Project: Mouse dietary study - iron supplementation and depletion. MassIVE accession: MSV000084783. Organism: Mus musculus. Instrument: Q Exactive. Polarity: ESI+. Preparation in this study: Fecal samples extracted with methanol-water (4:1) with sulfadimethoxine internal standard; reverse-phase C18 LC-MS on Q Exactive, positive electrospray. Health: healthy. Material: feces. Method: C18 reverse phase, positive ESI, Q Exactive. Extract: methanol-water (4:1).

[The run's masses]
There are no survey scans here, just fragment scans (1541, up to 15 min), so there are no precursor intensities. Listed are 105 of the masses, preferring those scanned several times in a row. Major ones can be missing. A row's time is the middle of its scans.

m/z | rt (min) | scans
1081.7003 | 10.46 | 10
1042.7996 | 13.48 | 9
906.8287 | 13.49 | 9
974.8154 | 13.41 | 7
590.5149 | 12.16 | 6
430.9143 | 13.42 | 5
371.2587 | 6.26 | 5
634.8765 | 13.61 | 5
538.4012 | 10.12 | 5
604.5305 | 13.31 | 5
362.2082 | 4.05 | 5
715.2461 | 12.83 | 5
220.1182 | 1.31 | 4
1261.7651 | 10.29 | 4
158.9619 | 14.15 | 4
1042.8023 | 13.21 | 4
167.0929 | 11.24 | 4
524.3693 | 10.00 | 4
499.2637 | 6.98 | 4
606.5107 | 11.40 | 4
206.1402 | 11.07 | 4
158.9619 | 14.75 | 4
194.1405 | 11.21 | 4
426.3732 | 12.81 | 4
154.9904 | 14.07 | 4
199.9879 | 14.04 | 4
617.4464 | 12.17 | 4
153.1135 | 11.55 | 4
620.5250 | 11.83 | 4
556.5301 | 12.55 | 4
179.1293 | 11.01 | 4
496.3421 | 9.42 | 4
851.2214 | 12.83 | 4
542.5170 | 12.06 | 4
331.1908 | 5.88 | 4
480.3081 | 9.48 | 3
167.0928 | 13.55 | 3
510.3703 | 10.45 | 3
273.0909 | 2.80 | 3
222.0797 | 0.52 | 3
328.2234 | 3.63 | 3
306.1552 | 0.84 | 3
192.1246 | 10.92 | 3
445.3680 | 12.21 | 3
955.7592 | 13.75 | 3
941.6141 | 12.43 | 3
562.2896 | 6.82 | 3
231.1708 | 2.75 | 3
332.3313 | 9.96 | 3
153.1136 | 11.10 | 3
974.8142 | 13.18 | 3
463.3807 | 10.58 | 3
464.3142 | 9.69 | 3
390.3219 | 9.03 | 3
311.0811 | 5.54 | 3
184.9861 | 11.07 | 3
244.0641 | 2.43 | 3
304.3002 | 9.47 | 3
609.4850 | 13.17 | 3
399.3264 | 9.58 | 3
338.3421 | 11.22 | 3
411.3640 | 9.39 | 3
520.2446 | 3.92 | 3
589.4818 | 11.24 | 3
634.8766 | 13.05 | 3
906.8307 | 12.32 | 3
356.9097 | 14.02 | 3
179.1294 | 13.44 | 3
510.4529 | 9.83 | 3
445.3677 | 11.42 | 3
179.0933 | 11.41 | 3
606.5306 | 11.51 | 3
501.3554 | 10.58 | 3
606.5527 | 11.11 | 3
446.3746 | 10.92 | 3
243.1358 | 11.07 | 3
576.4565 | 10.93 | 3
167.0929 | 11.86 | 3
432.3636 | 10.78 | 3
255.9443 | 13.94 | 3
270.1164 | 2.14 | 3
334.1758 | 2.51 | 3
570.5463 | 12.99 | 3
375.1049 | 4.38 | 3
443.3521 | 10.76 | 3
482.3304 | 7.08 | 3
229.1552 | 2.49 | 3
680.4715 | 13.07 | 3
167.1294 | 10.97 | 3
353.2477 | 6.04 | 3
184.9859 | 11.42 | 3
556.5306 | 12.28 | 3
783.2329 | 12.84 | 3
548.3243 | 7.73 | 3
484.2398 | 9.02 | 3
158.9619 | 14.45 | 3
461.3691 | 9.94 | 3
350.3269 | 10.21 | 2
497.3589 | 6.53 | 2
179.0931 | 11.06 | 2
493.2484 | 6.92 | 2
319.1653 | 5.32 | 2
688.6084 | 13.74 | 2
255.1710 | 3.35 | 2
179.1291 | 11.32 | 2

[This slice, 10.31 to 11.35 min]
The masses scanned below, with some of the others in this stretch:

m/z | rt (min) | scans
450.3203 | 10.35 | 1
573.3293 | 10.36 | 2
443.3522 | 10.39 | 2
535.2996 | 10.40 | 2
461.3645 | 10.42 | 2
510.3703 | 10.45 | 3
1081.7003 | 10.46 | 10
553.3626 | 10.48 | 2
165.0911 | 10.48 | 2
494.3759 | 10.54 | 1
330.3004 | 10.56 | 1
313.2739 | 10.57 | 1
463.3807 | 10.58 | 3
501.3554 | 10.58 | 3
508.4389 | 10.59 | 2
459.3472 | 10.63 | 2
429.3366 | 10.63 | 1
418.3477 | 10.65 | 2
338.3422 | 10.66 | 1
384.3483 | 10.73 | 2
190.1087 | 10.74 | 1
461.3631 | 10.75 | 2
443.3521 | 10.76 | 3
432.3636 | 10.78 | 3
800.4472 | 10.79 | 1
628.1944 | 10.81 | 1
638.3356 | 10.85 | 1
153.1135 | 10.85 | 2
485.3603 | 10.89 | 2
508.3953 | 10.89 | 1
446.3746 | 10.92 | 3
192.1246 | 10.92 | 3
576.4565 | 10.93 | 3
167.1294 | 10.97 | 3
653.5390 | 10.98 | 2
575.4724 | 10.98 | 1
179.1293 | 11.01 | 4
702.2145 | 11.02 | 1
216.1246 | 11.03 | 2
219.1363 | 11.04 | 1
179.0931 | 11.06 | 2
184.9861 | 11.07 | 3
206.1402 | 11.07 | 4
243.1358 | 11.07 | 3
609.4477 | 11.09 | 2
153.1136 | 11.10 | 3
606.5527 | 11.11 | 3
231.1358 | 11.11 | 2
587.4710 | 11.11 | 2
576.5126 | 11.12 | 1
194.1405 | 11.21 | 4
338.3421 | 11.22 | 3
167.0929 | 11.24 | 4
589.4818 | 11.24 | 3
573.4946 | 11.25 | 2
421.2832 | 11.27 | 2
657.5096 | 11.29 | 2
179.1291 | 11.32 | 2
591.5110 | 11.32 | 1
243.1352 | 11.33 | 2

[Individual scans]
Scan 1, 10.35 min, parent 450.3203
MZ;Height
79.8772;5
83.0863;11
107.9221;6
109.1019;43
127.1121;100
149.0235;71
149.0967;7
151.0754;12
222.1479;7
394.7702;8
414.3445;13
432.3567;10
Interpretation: Tentative composition C26H44NO5+. Likely class: Benzene and substituted derivatives.
Peak assignments: 151.0754 = C9H11O2+; 149.0967 = C10H13O+; 149.0235 = C8H5O3+; 127.1121 = C8H15O+; 109.1019 = C8H13+; 83.0863 = C6H11+

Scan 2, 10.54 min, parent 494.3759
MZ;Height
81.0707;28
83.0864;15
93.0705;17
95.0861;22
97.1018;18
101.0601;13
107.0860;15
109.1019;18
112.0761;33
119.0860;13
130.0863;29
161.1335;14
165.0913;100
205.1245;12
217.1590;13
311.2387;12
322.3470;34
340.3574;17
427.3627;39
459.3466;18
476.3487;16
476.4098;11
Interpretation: Fragments with one fitting formula: 161.1335 C12H17+, 119.0860 C9H11+, 112.0761 C6H10NO+, 109.1019 C8H13+, 107.0860 C8H11+, 101.0601 C5H9O2+, 97.1018 C7H13+, 95.0861 C7H11+, 93.0705 C7H9+, 83.0864 C6H11+, 81.0707 C6H9+. Formula: undetermined. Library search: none.

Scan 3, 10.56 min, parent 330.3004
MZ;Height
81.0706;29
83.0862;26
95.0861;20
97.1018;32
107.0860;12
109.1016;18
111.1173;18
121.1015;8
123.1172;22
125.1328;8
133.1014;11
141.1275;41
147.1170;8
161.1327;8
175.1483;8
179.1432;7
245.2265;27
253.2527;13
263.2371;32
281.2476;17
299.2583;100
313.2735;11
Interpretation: The ion is C19H40NO3+. Likely class: Fatty Acyls.
Peak assignments: 299.2583 = C18H35O3+; 281.2476 = C18H33O2+; 263.2371 = C18H31O+; 253.2527 = C17H33O+; 245.2265 = C18H29+; 179.1432 = C12H19O+; 175.1483 = C13H19+; 161.1327 = C12H17+; 147.1170 = C11H15+; 141.1275 = C9H17O+; 133.1014 = C10H13+; 125.1328 = C9H17+; 123.1172 = C9H15+; 121.1015 = C9H13+; 111.1173 = C8H15+; 109.1016 = C8H13+; 107.0860 = C8H11+; 97.1018 = C7H13+; 95.0861 = C7H11+; 83.0862 = C6H11+; 81.0706 = C6H9+

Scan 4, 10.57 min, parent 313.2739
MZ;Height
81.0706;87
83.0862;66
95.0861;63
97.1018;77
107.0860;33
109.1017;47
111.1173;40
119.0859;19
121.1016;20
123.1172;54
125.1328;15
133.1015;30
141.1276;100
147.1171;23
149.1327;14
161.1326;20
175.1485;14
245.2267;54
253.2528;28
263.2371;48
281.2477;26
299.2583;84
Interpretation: The ion is C19H37O3+. Likely class: Fatty Acyls.
Peak assignments: 299.2583 = C18H35O3+; 281.2477 = C18H33O2+; 263.2371 = C18H31O+; 253.2528 = C17H33O+; 245.2267 = C18H29+; 161.1326 = C12H17+; 149.1327 = C11H17+; 147.1171 = C11H15+; 141.1276 = C9H17O+; 133.1015 = C10H13+; 125.1328 = C9H17+; 123.1172 = C9H15+; 121.1016 = C9H13+; 119.0859 = C9H11+; 111.1173 = C8H15+; 109.1017 = C8H13+; 107.0860 = C8H11+; 97.1018 = C7H13+; 95.0861 = C7H11+; 83.0862 = C6H11+; 81.0706 = C6H9+

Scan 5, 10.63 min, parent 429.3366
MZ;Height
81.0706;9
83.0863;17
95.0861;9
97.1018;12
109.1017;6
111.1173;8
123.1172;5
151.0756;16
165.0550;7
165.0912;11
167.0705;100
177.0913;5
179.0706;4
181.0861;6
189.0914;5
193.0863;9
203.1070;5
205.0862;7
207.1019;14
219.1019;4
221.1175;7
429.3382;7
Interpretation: The ion is C28H45O3+. Likely class: Prenol lipids.
Peak assignments: 429.3382 = C28H45O3+ precursor; 221.1175 = C13H17O3+; 207.1019 = C12H15O3+; 205.0862 = C12H13O3+; 203.1070 = C13H15O2+; 193.0863 = C11H13O3+; 189.0914 = C12H13O2+; 181.0861 = C10H13O3+; 179.0706 = C10H11O3+; 177.0913 = C11H13O2+; 167.0705 = C9H11O3+; 165.0912 = C10H13O2+; 165.0550 = C9H9O3+; 151.0756 = C9H11O2+; 123.1172 = C9H15+; 111.1173 = C8H15+; 109.1017 = C8H13+; 97.1018 = C7H13+; 95.0861 = C7H11+; 83.0863 = C6H11+; 81.0706 = C6H9+

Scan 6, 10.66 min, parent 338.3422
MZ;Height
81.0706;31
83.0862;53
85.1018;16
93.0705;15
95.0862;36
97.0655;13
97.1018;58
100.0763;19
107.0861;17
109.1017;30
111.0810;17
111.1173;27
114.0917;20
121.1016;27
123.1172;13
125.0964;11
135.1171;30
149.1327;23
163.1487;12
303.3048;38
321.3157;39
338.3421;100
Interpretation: The ion is C22H44NO+. Likely class: Fatty Acyls.
Peak assignments: 338.3421 = C22H44NO+ precursor; 321.3157 = C22H41O+; 303.3048 = C22H39+; 163.1487 = C12H19+; 149.1327 = C11H17+; 135.1171 = C10H15+; 125.0964 = C8H13O+; 123.1172 = C9H15+; 121.1016 = C9H13+; 114.0917 = C6H12NO+; 111.1173 = C8H15+; 111.0810 = C7H11O+; 109.1017 = C8H13+; 107.0861 = C8H11+; 100.0763 = C5H10NO+; 97.1018 = C7H13+; 97.0655 = C6H9O+; 95.0862 = C7H11+; 93.0705 = C7H9+; 85.1018 = C6H13+; 83.0862 = C6H11+; 81.0706 = C6H9+

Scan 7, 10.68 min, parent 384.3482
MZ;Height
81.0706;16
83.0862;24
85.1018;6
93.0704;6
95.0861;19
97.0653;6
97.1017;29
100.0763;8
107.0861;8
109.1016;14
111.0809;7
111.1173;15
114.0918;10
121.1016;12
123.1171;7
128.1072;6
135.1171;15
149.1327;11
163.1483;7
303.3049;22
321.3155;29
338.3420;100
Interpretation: Ion C23H46NO3+, likely [M+H]+ of C23H45NO3; structure open.
Possible structures for C23H45NO3 [M+H]+ (probability): 23-amino-23-oxotricosanoic acid, NC(=O)CCCCCCCCCCCCCCCCCCCCCC(=O)O 0.14; none of these 0.86
Peak assignments: 338.3420 = C22H44NO+; 321.3155 = C22H41O+; 303.3049 = C22H39+; 163.1483 = C12H19+; 149.1327 = C11H17+; 135.1171 = C10H15+; 128.1072 = C7H14NO+; 123.1171 = C9H15+; 121.1016 = C9H13+; 114.0918 = C6H12NO+; 111.1173 = C8H15+; 111.0809 = C7H11O+; 109.1016 = C8H13+; 107.0861 = C8H11+; 100.0763 = C5H10NO+; 97.1017 = C7H13+; 97.0653 = C6H9O+; 95.0861 = C7H11+; 93.0704 = C7H9+; 85.1018 = C6H13+; 83.0862 = C6H11+; 81.0706 = C6H9+

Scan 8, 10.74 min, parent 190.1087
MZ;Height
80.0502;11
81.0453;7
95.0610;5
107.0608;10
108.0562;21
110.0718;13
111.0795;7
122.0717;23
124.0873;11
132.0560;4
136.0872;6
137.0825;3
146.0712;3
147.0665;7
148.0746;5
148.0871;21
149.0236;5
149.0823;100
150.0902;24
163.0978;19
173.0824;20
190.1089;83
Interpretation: The ion is C9H12N5+.
Peak assignments: 190.1089 = C9H12N5+ precursor; 173.0824 = C9H9N4+; 163.0978 = C8H11N4+; 150.0902 = C7H10N4+•; 149.0823 = C7H9N4+; 148.0871 = C8H10N3+; 147.0665 = C7H7N4+; 136.0872 = C7H10N3+; 124.0873 = C6H10N3+; 122.0717 = C6H8N3+; 110.0718 = C5H8N3+; 108.0562 = C5H6N3+; 107.0608 = C6H7N2+; 95.0610 = C5H7N2+; 81.0453 = C4H5N2+; 80.0502 = C5H6N+

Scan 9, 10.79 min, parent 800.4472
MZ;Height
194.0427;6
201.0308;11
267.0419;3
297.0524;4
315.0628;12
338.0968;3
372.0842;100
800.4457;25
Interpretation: Tentative composition C41H67N3NaO9S+.
Possible structures for C41H67N3O9S [M+Na]+ (probability): CC(=O)NC(CCC(=O)NC(CSCc1c(O)c(C)c(C)c2c1CCC(C)(CCCC(C)CCCC(C)CCCC(C)C)O2)C(=O)NCC(=O)O)C(=O)O (in silico) 0.14; none of these 0.86
Peak assignments: 800.4457 = C41H67N3NaO9S+ precursor; 194.0427 = C7H9NNaO4+

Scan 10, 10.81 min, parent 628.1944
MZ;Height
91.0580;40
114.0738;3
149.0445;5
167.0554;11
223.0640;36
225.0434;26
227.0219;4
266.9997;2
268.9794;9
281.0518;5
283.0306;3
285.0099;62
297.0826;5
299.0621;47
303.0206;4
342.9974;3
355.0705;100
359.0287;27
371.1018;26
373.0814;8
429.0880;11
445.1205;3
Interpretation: Reads as siloxane background ion.

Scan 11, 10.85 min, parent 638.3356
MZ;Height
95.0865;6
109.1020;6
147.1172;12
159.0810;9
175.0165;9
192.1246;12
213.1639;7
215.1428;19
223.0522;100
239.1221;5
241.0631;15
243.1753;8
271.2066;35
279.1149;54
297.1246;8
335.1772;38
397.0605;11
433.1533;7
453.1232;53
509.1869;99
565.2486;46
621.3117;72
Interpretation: [M+NH4]+ of C33H50O7P2; best candidate, uncertain: CC(C)(C)c1ccc(OP2OCC3(CO2)COP(=O)(Oc2ccc(C(C)(C)C)cc2C(C)(C)C)OC3)c(C(C)(C)C)c1.
Possible structures for C33H50O7P2 [M+NH4]+ (probability): CC(C)(C)c1ccc(OP2OCC3(CO2)COP(=O)(Oc2ccc(C(C)(C)C)cc2C(C)(C)C)OC3)c(C(C)(C)C)c1 0.53; none of these 0.47
Peak assignments: 621.3117 = C33H51O7P2+; 565.2486 = C29H43O7P2+; 509.1869 = C25H35O7P2+; 453.1232 = C21H27O7P2+; 397.0605 = C17H19O7P2+; 279.1149 = C15H20O3P+; 271.2066 = C19H27O+; 243.1753 = C17H23O+; 241.0631 = C11H14O4P+; 223.0522 = C11H12O3P+; 213.1639 = C16H21+; 192.1246 = C8H18NO4+; 175.0165 = C6H8O4P+; 159.0810 = C11H11O+; 147.1172 = C11H15+; 109.1020 = C8H13+; 95.0865 = C7H11+

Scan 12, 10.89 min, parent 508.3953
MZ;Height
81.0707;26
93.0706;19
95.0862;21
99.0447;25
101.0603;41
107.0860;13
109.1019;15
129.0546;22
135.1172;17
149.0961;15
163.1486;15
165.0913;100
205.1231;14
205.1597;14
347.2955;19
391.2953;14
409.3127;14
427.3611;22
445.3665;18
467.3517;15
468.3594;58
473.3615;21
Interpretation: Fragments with one fitting formula: 163.1486 C12H19+, 135.1172 C10H15+, 109.1019 C8H13+, 107.0860 C8H11+, 101.0603 C5H9O2+, 99.0447 C5H7O2+, 95.0862 C7H11+, 93.0706 C7H9+, 81.0707 C6H9+. Formula: undetermined. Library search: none.

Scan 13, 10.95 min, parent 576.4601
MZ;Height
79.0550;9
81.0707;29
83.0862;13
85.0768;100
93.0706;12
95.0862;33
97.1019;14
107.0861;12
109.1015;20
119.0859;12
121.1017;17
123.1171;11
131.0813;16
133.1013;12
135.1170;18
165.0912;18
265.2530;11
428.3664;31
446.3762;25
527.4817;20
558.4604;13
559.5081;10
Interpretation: Fragments with one fitting formula: 135.1170 C10H15+, 133.1013 C10H13+, 131.0813 C5H11N2O2+, 123.1171 C9H15+, 121.1017 C9H13+, 119.0859 C9H11+, 109.1015 C8H13+, 107.0861 C8H11+, 97.1019 C7H13+, 95.0862 C7H11+, 93.0706 C7H9+, 85.0768 C4H9N2+, 83.0862 C6H11+, 81.0707 C6H9+, 79.0550 C6H7+. Formula: undetermined. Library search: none.

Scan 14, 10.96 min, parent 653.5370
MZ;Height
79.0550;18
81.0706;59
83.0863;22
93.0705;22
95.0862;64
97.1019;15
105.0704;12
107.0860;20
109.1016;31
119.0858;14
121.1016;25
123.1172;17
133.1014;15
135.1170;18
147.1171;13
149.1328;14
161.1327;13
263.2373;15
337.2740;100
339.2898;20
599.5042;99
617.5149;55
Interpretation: Tentative composition C39H73O7+.
Peak assignments: 617.5149 = C39H69O5+; 599.5042 = C39H67O4+; 339.2898 = C21H39O3+; 337.2740 = C21H37O3+; 263.2373 = C18H31O+; 161.1327 = C12H17+; 149.1328 = C11H17+; 147.1171 = C11H15+; 135.1170 = C10H15+; 133.1014 = C10H13+; 123.1172 = C9H15+; 121.1016 = C9H13+; 119.0858 = C9H11+; 109.1016 = C8H13+; 107.0860 = C8H11+; 105.0704 = C8H9+; 97.1019 = C7H13+; 95.0862 = C7H11+; 93.0705 = C7H9+; 83.0863 = C6H11+; 81.0706 = C6H9+; 79.0550 = C6H7+

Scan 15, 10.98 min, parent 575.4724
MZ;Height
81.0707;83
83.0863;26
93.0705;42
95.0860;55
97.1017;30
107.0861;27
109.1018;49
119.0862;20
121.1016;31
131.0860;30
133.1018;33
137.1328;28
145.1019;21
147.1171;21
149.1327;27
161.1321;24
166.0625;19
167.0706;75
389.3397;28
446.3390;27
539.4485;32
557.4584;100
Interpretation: Fragments with one fitting formula: 149.1327 C11H17+, 147.1171 C11H15+, 145.1019 C11H13+, 137.1328 C10H17+, 133.1018 C10H13+, 131.0860 C10H11+, 121.1016 C9H13+, 119.0862 C9H11+, 109.1018 C8H13+, 107.0861 C8H11+, 97.1017 C7H13+, 95.0860 C7H11+, 93.0705 C7H9+, 83.0863 C6H11+, 81.0707 C6H9+. Formula: undetermined. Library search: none.

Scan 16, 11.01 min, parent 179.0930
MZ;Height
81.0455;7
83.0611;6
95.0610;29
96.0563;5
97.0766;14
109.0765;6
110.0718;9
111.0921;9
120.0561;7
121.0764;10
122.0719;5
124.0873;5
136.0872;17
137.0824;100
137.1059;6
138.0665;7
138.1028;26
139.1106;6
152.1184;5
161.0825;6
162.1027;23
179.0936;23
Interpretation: Ion C8H11N4O+, likely [M+H]+ of C8H10N4O; structure open.
Peak assignments: 179.0936 = C8H11N4O+ precursor; 161.0825 = C8H9N4+; 138.0665 = C6H8N3O+; 137.0824 = C6H9N4+; 136.0872 = C7H10N3+; 124.0873 = C6H10N3+; 122.0719 = C6H8N3+; 121.0764 = C7H9N2+; 120.0561 = C6H6N3+; 111.0921 = C6H11N2+; 110.0718 = C5H8N3+; 109.0765 = C6H9N2+; 97.0766 = C5H9N2+; 96.0563 = C4H6N3+; 95.0610 = C5H7N2+; 83.0611 = C4H7N2+; 81.0455 = C4H5N2+

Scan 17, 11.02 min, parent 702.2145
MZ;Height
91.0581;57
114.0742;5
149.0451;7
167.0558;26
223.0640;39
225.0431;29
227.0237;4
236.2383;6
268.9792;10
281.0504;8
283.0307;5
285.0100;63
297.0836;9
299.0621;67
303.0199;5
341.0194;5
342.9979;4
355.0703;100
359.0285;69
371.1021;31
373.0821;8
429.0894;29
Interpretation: Reads as siloxane background ion.

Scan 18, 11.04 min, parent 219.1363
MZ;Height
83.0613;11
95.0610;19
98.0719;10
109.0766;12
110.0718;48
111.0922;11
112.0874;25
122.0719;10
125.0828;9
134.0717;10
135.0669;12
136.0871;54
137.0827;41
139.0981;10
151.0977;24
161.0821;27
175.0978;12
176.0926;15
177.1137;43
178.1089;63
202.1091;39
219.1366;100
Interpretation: Tentative composition C10H15N6+.
Peak assignments: 219.1366 = C10H15N6+ precursor; 202.1091 = C10H12N5+; 178.1089 = C8H12N5+; 175.0978 = C9H11N4+; 161.0821 = C8H9N4+; 151.0977 = C7H11N4+; 139.0981 = C6H11N4+; 137.0827 = C6H9N4+; 136.0871 = C7H10N3+; 135.0669 = C6H7N4+; 134.0717 = C7H8N3+; 125.0828 = C5H9N4+; 122.0719 = C6H8N3+; 112.0874 = C5H10N3+; 111.0922 = C6H11N2+; 110.0718 = C5H8N3+; 109.0766 = C6H9N2+; 98.0719 = C4H8N3+; 95.0610 = C5H7N2+; 83.0613 = C4H7N2+

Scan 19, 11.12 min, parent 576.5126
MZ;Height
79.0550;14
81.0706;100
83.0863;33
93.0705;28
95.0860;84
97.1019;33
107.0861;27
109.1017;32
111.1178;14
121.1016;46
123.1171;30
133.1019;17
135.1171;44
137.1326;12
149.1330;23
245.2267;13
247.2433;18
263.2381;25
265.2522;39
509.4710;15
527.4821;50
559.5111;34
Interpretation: Fragments with one fitting formula: 149.1330 C11H17+, 137.1326 C10H17+, 135.1171 C10H15+, 133.1019 C10H13+, 123.1171 C9H15+, 121.1016 C9H13+, 111.1178 C8H15+, 109.1017 C8H13+, 107.0861 C8H11+, 97.1019 C7H13+, 95.0860 C7H11+, 93.0705 C7H9+, 83.0863 C6H11+, 81.0706 C6H9+, 79.0550 C6H7+. Formula: undetermined. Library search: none.

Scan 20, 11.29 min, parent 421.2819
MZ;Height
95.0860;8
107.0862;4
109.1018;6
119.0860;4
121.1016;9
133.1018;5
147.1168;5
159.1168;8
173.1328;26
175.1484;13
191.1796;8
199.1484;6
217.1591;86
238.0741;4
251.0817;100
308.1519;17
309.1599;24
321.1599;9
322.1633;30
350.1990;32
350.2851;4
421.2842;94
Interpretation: Fragments with one fitting formula: 173.1328 C13H17+, 159.1168 C12H15+, 121.1016 C9H13+, 109.1018 C8H13+, 95.0860 C7H11+. Formula: undetermined. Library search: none.

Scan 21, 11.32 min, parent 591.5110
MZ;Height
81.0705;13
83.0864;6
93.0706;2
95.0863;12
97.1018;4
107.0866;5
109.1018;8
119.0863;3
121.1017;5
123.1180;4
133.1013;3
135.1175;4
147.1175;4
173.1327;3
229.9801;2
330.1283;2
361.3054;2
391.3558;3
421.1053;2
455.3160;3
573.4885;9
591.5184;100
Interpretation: Fragments with one fitting formula: 173.1327 C13H17+, 147.1175 C11H15+, 135.1175 C10H15+, 133.1013 C10H13+, 121.1017 C9H13+, 119.0863 C9H11+, 109.1018 C8H13+, 107.0866 C8H11+, 97.1018 C7H13+, 95.0863 C7H11+, 93.0706 C7H9+, 83.0864 C6H11+, 81.0705 C6H9+. Formula: undetermined. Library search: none.

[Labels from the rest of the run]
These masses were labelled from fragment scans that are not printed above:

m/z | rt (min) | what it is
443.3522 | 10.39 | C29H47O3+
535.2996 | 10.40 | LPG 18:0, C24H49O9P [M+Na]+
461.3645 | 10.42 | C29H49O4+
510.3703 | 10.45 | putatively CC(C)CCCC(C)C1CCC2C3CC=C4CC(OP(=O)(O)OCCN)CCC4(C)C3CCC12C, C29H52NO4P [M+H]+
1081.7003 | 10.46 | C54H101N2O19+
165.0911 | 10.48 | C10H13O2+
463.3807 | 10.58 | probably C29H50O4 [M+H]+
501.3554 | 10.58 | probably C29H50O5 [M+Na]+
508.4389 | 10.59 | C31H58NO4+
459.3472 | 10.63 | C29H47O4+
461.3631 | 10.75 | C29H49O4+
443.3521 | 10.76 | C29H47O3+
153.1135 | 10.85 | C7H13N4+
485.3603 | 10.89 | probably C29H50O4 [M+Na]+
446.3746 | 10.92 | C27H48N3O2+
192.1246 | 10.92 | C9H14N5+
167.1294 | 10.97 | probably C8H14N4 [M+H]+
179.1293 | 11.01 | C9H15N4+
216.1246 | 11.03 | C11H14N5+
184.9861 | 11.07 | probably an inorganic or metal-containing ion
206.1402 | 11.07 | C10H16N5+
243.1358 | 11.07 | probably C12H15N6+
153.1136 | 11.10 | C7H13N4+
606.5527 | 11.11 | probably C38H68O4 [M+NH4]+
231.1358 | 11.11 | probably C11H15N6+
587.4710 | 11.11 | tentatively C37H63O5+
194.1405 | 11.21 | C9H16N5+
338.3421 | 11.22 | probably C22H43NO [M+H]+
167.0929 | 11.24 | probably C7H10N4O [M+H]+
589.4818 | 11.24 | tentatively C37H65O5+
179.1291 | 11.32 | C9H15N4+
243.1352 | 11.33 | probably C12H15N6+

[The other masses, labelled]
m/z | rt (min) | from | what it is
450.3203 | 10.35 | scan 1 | tentatively C26H44NO5+
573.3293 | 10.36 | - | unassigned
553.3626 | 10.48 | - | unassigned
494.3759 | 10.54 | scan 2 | unassigned
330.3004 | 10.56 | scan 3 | C19H40NO3+
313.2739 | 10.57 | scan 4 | C19H37O3+
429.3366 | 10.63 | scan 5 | C28H45O3+
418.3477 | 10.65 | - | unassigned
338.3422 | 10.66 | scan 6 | C22H44NO+
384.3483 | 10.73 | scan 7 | probably C23H45NO3 [M+H]+
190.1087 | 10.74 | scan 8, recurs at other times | C9H12N5+ (perhaps background, or a peak's tail)
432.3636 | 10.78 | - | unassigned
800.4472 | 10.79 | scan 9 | tentatively C41H67N3NaO9S+
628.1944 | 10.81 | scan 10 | probably a siloxane background ion
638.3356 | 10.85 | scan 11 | tentatively CC(C)(C)c1ccc(OP2OCC3(CO2)COP(=O)(Oc2ccc(C(C)(C)C)cc2C(C)(C)C)OC3)c(C(C)(C)C)c1, C33H50O7P2 [M+NH4]+, usually a lab contaminant
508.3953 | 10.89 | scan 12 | unassigned
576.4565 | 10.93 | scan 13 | unassigned
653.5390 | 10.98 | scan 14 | tentatively C39H73O7+
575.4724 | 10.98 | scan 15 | unassigned
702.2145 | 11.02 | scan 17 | probably a siloxane background ion
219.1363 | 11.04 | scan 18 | tentatively C10H15N6+
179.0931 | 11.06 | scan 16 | probably C8H10N4O [M+H]+
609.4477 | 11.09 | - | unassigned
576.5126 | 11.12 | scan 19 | unassigned
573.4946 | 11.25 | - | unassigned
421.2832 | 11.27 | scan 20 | unassigned
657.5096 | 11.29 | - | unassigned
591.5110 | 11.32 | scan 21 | unassigned